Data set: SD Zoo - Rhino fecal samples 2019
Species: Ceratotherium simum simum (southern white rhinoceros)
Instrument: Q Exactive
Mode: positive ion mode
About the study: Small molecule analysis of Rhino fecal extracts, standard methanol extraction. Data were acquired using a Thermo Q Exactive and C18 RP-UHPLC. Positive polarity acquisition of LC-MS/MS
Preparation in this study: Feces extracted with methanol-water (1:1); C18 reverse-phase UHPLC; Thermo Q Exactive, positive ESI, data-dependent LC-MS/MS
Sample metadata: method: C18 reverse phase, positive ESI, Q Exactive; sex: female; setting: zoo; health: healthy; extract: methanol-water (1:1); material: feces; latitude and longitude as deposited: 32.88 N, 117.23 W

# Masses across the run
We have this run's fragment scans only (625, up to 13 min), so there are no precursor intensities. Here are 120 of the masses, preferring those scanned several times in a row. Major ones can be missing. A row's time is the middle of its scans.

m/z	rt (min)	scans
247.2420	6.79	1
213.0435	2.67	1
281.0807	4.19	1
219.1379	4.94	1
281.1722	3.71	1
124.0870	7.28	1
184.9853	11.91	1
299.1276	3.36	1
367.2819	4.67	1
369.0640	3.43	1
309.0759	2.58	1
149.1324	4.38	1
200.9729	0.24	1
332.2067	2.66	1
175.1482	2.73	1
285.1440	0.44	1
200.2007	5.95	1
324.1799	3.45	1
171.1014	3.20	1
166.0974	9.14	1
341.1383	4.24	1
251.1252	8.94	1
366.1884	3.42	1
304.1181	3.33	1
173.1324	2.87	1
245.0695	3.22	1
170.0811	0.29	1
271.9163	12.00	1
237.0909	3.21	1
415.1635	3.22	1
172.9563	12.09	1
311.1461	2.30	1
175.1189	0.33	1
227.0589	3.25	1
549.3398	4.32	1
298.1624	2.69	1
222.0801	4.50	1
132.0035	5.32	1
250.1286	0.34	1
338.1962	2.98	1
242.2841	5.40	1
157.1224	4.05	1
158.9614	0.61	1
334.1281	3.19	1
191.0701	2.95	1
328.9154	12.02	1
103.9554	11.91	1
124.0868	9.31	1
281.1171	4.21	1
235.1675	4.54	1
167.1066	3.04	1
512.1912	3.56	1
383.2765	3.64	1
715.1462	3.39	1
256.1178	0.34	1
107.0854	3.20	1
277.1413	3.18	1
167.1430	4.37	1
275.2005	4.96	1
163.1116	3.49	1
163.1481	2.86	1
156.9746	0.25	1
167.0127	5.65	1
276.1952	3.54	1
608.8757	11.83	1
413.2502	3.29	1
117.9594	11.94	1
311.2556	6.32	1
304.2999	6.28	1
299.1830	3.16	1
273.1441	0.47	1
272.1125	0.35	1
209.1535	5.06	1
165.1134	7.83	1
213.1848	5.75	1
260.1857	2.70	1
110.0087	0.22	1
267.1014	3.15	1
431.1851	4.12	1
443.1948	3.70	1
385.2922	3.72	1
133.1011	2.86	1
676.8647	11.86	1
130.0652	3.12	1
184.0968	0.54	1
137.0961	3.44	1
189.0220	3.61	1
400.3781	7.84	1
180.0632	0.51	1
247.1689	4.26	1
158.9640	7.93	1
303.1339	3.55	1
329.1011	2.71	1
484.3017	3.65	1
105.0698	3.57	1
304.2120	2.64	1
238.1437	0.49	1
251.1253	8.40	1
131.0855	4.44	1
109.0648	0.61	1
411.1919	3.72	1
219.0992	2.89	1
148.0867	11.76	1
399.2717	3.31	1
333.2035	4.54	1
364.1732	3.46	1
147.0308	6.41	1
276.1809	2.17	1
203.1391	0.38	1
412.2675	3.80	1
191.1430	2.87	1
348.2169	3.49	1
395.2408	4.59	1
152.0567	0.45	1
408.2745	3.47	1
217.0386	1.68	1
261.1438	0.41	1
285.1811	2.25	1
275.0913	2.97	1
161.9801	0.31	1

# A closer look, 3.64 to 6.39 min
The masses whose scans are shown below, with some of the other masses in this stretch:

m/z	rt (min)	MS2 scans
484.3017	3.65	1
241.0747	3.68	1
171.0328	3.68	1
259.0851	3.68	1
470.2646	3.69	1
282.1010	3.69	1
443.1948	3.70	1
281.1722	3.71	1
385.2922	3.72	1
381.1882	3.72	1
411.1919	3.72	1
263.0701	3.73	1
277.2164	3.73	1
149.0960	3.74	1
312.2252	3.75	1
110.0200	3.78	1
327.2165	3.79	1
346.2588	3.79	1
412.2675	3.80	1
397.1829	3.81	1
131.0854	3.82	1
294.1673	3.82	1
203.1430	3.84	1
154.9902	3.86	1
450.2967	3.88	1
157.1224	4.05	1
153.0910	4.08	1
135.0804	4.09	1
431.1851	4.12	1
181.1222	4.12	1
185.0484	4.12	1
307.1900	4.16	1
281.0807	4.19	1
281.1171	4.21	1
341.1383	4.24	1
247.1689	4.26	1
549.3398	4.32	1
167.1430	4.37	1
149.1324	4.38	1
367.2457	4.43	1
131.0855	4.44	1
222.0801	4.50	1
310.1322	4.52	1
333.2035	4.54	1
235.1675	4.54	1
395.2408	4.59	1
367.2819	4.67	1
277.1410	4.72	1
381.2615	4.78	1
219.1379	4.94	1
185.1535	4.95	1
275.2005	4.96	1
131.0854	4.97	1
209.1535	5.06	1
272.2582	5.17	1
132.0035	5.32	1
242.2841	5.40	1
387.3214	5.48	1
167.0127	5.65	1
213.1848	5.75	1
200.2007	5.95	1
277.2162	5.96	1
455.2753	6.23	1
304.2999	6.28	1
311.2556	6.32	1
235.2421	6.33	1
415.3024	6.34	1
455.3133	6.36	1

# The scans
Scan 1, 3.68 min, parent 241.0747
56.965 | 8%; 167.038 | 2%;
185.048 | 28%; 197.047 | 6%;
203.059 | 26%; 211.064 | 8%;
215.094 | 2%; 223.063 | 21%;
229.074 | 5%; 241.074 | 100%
Neutral losses: H2O to 223.063, CH2O to 211.064. No formula scored well. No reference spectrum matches.

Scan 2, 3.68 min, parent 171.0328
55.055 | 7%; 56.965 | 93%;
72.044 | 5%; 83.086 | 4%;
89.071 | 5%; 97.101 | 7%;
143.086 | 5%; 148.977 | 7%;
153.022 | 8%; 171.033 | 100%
Low-mass fragments fit 55.055 C4H7+. No formula scored well. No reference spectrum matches.

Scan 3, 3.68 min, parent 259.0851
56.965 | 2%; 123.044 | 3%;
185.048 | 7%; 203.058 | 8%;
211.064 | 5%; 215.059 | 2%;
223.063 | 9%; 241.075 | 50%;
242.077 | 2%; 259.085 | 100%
Reads as metal adduct ion.

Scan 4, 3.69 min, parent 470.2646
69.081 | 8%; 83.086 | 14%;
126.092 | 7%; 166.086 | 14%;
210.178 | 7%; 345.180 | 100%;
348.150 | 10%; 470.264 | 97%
Ion formula C26H36N3O5+; adduct and structure open. May be an in-source fragment.
Peak assignments:
- 470.264 = C26H36N3O5+ precursor
- 345.180 = C19H25N2O4+
- 166.086 = C9H12NO2+
- 126.092 = C7H12NO+
- 83.086 = C6H11+

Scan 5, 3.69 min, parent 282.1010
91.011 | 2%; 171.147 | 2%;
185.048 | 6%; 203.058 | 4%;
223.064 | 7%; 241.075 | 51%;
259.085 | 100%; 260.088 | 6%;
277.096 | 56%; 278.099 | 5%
Reads as metal adduct ion.

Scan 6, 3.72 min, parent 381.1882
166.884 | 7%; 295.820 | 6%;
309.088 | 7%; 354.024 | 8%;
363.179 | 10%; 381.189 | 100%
Ion formula probably C18H30NaO7+. This scan alone may not settle the call.

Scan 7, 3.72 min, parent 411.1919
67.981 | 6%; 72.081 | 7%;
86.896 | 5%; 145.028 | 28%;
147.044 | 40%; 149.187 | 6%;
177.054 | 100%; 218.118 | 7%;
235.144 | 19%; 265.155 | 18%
[M+H]+ of C23H26N2O5, probably COc1cc(C=CC(=O)NCCCCNC(=O)C=Cc2ccc(O)cc2)ccc1O. Class: Cinnamic acids and derivatives.
Peak assignments:
- 265.155 = C14H21N2O3+
- 235.144 = C13H19N2O2+ (*NCCCCNC(=O)C=Cc1ccc(O)cc1)
- 218.118 = C13H16NO2+ (*CCCCNC(=O)C=Cc1ccc(O)cc1)
- 177.054 = C10H9O3+ feruloyl acylium
- 147.044 = C9H7O2+ coumaroyl acylium
- 145.028 = C9H5O2+
- 72.081 = C4H10N+
Possible structures for C23H26N2O5 [M+H]+ (probability):
- COc1cc(C=CC(=O)NCCCCNC(=O)C=Cc2ccc(O)cc2)ccc1O 72%
- Coumaroyl feruloylputrescine, COc1cc(C=CC(=O)N(CCCCN)C(=O)C=Cc2ccc(O)cc2)ccc1O 4%
- not listed 24%

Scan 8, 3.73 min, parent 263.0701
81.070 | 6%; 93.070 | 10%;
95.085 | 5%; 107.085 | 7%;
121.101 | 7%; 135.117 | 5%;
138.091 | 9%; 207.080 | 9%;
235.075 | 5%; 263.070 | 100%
Ion formula probably C17H11O3+. This scan alone may not settle the call.

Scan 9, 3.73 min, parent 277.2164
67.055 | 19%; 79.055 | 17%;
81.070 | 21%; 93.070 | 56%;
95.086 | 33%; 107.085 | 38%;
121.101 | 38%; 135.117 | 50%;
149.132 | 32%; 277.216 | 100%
Ion formula C18H29O2+; adduct and structure open. Class: Fatty Acyls.
Peak assignments:
- 277.216 = C18H29O2+ precursor
- 149.132 = C11H17+
- 135.117 = C10H15+
- 121.101 = C9H13+
- 107.085 = C8H11+
- 95.086 = C7H11+
- 93.070 = C7H9+
- 81.070 = C6H9+
- 79.055 = C6H7+
- 67.055 = C5H7+

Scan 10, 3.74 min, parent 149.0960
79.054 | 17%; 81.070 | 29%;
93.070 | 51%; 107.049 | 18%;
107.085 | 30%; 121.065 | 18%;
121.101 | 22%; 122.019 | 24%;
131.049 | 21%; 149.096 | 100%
Ion formula C10H13O+; adduct and structure open.
Peak assignments:
- 149.096 = C10H13O+ precursor
- 121.101 = C9H13+ loss of CO
- 121.065 = C8H9O+ loss of C2H4
- 107.085 = C8H11+ loss of C2H2O
- 107.049 = C7H7O+ loss of C3H6
- 93.070 = C7H9+ loss of C3H4O
- 81.070 = C6H9+ loss of C4H4O
- 79.054 = C6H7+ loss of C4H6O

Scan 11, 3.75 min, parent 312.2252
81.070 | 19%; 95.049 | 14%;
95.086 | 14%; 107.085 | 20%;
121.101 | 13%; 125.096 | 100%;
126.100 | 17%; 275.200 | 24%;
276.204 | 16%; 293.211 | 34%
Neutral losses: 2 H2O to 276.204. Low-mass fragments fit 107.085 C8H11+, 95.086 C7H11+, 95.049 C6H7O+, 81.070 C6H9+. No formula scored well. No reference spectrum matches.

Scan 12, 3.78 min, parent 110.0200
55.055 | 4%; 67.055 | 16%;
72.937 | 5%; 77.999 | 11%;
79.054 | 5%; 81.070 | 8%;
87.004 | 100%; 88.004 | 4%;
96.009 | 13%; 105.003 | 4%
Reads as inorganic or metal-containing ion. This scan alone may not settle the call.

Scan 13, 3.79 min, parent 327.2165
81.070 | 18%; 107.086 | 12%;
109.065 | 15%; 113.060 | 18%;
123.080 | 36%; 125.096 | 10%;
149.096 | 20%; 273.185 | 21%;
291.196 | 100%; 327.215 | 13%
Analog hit: FA 18:2;O3 | [M+H-H2O]+ | delta +15.9949 | +O. (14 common, 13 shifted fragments) Ion formula C18H31O5+. The scaffold is a hypothesis.
Peak assignments:
- 327.215 = C18H31O5+ precursor
- 291.196 = C18H27O3+ loss of 2 H2O
- 273.185 = C18H25O2+ loss of 3 H2O
- 149.096 = C10H13O+
- 125.096 = C8H13O+
- 123.080 = C8H11O+
- 113.060 = C6H9O2+
- 109.065 = C7H9O+
- 107.086 = C8H11+
- 81.070 = C6H9+

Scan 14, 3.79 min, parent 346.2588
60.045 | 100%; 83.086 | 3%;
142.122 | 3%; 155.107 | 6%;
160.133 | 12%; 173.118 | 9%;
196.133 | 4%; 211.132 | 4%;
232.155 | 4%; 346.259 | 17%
Ion formula probably C18H36NO5+. This scan alone may not settle the call.
Peak assignments:
- 346.259 = C18H36NO5+ precursor
- 173.118 = C9H17O3+
- 160.133 = C8H18NO2+
- 155.107 = C9H15O2+
- 60.045 = C2H6NO+

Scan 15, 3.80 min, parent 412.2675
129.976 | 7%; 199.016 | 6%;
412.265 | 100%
Ion formula probably C20H39NNaO6+. This ion alone may not settle the call.
Peak assignments:
- 412.265 = C20H39NNaO6+ precursor
- 129.976 = CHNNaO5+

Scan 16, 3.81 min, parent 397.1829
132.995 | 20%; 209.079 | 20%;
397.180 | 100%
Ion formula C18H30NaO8+; adduct and structure open. This scan alone may not settle the call.

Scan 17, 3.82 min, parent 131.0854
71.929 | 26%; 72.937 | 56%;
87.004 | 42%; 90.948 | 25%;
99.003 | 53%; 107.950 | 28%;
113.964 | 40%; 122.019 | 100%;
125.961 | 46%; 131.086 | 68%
Ion formula probably C10H11+. Some main peaks are unassigned, so the spectrum may be mixed.

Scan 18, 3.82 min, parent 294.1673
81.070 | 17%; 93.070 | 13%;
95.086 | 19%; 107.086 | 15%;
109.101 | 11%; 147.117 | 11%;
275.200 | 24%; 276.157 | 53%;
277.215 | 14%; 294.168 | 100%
Ion formula probably C14H25NNaO4+. This ion alone may not settle the call.
Peak assignments:
- 294.168 = C14H25NNaO4+ precursor
- 276.157 = C14H23NNaO3+ loss of H2O
- 147.117 = C11H15+
- 109.101 = C8H13+
- 107.086 = C8H11+
- 95.086 = C7H11+
- 93.070 = C7H9+
- 81.070 = C6H9+

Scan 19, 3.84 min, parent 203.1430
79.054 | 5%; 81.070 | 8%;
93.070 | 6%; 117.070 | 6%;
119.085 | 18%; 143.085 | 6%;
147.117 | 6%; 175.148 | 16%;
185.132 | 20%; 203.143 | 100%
Ion formula C14H19O+; adduct and structure open.
Peak assignments:
- 203.143 = C14H19O+ precursor
- 185.132 = C14H17+ loss of H2O
- 175.148 = C13H19+ loss of CO
- 147.117 = C11H15+ loss of C3H4O
- 143.085 = C11H11+ loss of C3H8O
- 119.085 = C9H11+ loss of C5H8O
- 117.070 = C9H9+ loss of C5H10O
- 93.070 = C7H9+
- 81.070 = C6H9+
- 79.054 = C6H7+

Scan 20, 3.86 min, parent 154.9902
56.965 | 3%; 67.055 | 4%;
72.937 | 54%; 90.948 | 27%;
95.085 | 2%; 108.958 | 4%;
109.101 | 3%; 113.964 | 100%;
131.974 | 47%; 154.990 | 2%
Reads as inorganic or metal-containing ion.

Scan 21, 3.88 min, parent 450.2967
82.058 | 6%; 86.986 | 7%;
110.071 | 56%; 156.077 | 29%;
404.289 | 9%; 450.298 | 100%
Ion C24H40N3O5+, likely [M+H]+ of C24H39N3O5; structure open. This scan alone may not settle the call.
Peak assignments:
- 450.298 = C24H40N3O5+ precursor
- 156.077 = C6H10N3O2+
- 110.071 = C5H8N3+

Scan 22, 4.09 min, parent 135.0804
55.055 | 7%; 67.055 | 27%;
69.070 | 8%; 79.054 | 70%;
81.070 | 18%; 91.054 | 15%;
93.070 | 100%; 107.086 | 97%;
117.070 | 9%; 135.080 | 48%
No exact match. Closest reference: Benzyl alcohol, OCc1ccccc1 ([M+H]+ 109.0648), shifted by +26.0157 (+C2H2). (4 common, 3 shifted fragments) That gives C9H10O ([M+H]+). Most simply C2H2 more (two carbons and a double bond), position undetermined. The formula is firmer than the structure.
Peak assignments:
- 135.080 = C9H11O+ precursor
- 117.070 = C9H9+ loss of H2O
- 107.086 = C8H11+ loss of CO
- 93.070 = C7H9+ loss of C2H2O
- 91.054 = C7H7+ loss of C2H4O
- 81.070 = C6H9+ loss of C3H2O
- 79.054 = C6H7+ loss of C3H4O
- 69.070 = C5H9+ loss of C4H2O
- 67.055 = C5H7+ loss of C4H4O
- 55.055 = C4H7+ loss of C5H4O

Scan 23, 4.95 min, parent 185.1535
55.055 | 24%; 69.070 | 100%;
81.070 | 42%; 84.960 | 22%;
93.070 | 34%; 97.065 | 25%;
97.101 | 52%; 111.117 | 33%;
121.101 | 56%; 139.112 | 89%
Ion formula C11H21O2+; adduct and structure open. Class: Fatty Acyls.
Peak assignments:
- 139.112 = C9H15O+ loss of C2H6O
- 121.101 = C9H13+
- 111.117 = C8H15+ loss of C3H6O2
- 97.101 = C7H13+ loss of C4H8O2
- 97.065 = C6H9O+ loss of C5H12O
- 93.070 = C7H9+
- 81.070 = C6H9+
- 69.070 = C5H9+
- 55.055 = C4H7+

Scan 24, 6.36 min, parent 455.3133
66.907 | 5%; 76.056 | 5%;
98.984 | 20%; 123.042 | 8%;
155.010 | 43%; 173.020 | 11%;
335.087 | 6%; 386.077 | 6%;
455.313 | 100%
Ion C27H44NaO4+, likely [M+Na]+ of C27H44O4; structure open. This ion alone may not settle the call.
Peak assignments:
- 455.313 = C27H44NaO4+ precursor
- 173.020 = C8H6NaO3+
- 123.042 = C5H8NaO2+

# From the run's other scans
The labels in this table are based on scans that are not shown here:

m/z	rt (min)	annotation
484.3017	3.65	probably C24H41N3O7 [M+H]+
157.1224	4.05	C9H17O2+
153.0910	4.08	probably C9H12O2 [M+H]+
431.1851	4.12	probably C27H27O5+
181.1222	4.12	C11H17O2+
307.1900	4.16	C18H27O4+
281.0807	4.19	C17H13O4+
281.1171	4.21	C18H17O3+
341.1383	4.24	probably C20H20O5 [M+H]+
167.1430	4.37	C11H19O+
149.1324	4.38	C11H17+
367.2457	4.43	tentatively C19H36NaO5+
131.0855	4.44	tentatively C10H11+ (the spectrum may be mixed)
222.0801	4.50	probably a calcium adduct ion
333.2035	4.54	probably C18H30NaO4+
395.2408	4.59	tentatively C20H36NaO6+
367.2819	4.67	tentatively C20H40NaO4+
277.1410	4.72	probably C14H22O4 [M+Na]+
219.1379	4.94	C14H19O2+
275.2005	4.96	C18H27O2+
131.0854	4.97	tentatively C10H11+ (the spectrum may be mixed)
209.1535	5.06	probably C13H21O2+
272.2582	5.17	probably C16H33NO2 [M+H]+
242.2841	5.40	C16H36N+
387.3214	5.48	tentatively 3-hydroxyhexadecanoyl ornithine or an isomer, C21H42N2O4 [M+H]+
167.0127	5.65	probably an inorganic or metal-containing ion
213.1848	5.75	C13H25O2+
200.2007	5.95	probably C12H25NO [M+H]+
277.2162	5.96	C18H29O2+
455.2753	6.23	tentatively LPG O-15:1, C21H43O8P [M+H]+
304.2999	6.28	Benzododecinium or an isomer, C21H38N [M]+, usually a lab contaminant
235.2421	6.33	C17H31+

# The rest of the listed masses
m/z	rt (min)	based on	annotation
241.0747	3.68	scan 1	unknown
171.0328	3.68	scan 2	unknown
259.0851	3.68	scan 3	probably a metal adduct ion
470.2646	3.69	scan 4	probably C26H36N3O5+
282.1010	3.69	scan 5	probably a metal adduct ion
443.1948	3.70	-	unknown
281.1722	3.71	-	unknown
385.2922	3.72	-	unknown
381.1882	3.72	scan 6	tentatively C18H30NaO7+
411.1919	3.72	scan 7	likely COc1cc(C=CC(=O)NCCCCNC(=O)C=Cc2ccc(O)cc2)ccc1O, C23H26N2O5 [M+H]+
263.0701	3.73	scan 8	tentatively C17H11O3+
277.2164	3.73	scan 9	C18H29O2+
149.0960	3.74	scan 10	C10H13O+
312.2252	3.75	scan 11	unknown
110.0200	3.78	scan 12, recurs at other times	probably an inorganic or metal-containing ion (perhaps background, or a peak's tail)
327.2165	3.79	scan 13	C18H31O5+
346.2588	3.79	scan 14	tentatively C18H36NO5+
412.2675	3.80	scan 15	tentatively C20H39NNaO6+
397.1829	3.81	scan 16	probably C18H30NaO8+
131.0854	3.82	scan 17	tentatively C10H11+ (the spectrum may be mixed)
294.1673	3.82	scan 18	tentatively C14H25NNaO4+
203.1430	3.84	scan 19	C14H19O+
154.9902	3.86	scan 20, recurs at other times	probably an inorganic or metal-containing ion (perhaps background, or a peak's tail)
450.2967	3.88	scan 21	probably C24H39N3O5 [M+H]+
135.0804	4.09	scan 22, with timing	probably [M+H-H2O]+ of the molecule that gives 153.0910 (C9H12O2)
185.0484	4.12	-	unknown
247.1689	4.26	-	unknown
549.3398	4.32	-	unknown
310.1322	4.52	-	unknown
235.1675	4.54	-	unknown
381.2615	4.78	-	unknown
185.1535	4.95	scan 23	C11H21O2+
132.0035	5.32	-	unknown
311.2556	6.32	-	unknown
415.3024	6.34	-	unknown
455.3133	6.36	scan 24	probably C27H44O4 [M+Na]+

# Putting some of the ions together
- At 4.08 min, 2 masses probably come from one molecule, C9H12O2: 153.0910 [M+H]+ and 135.0804 [M+H-H2O]+.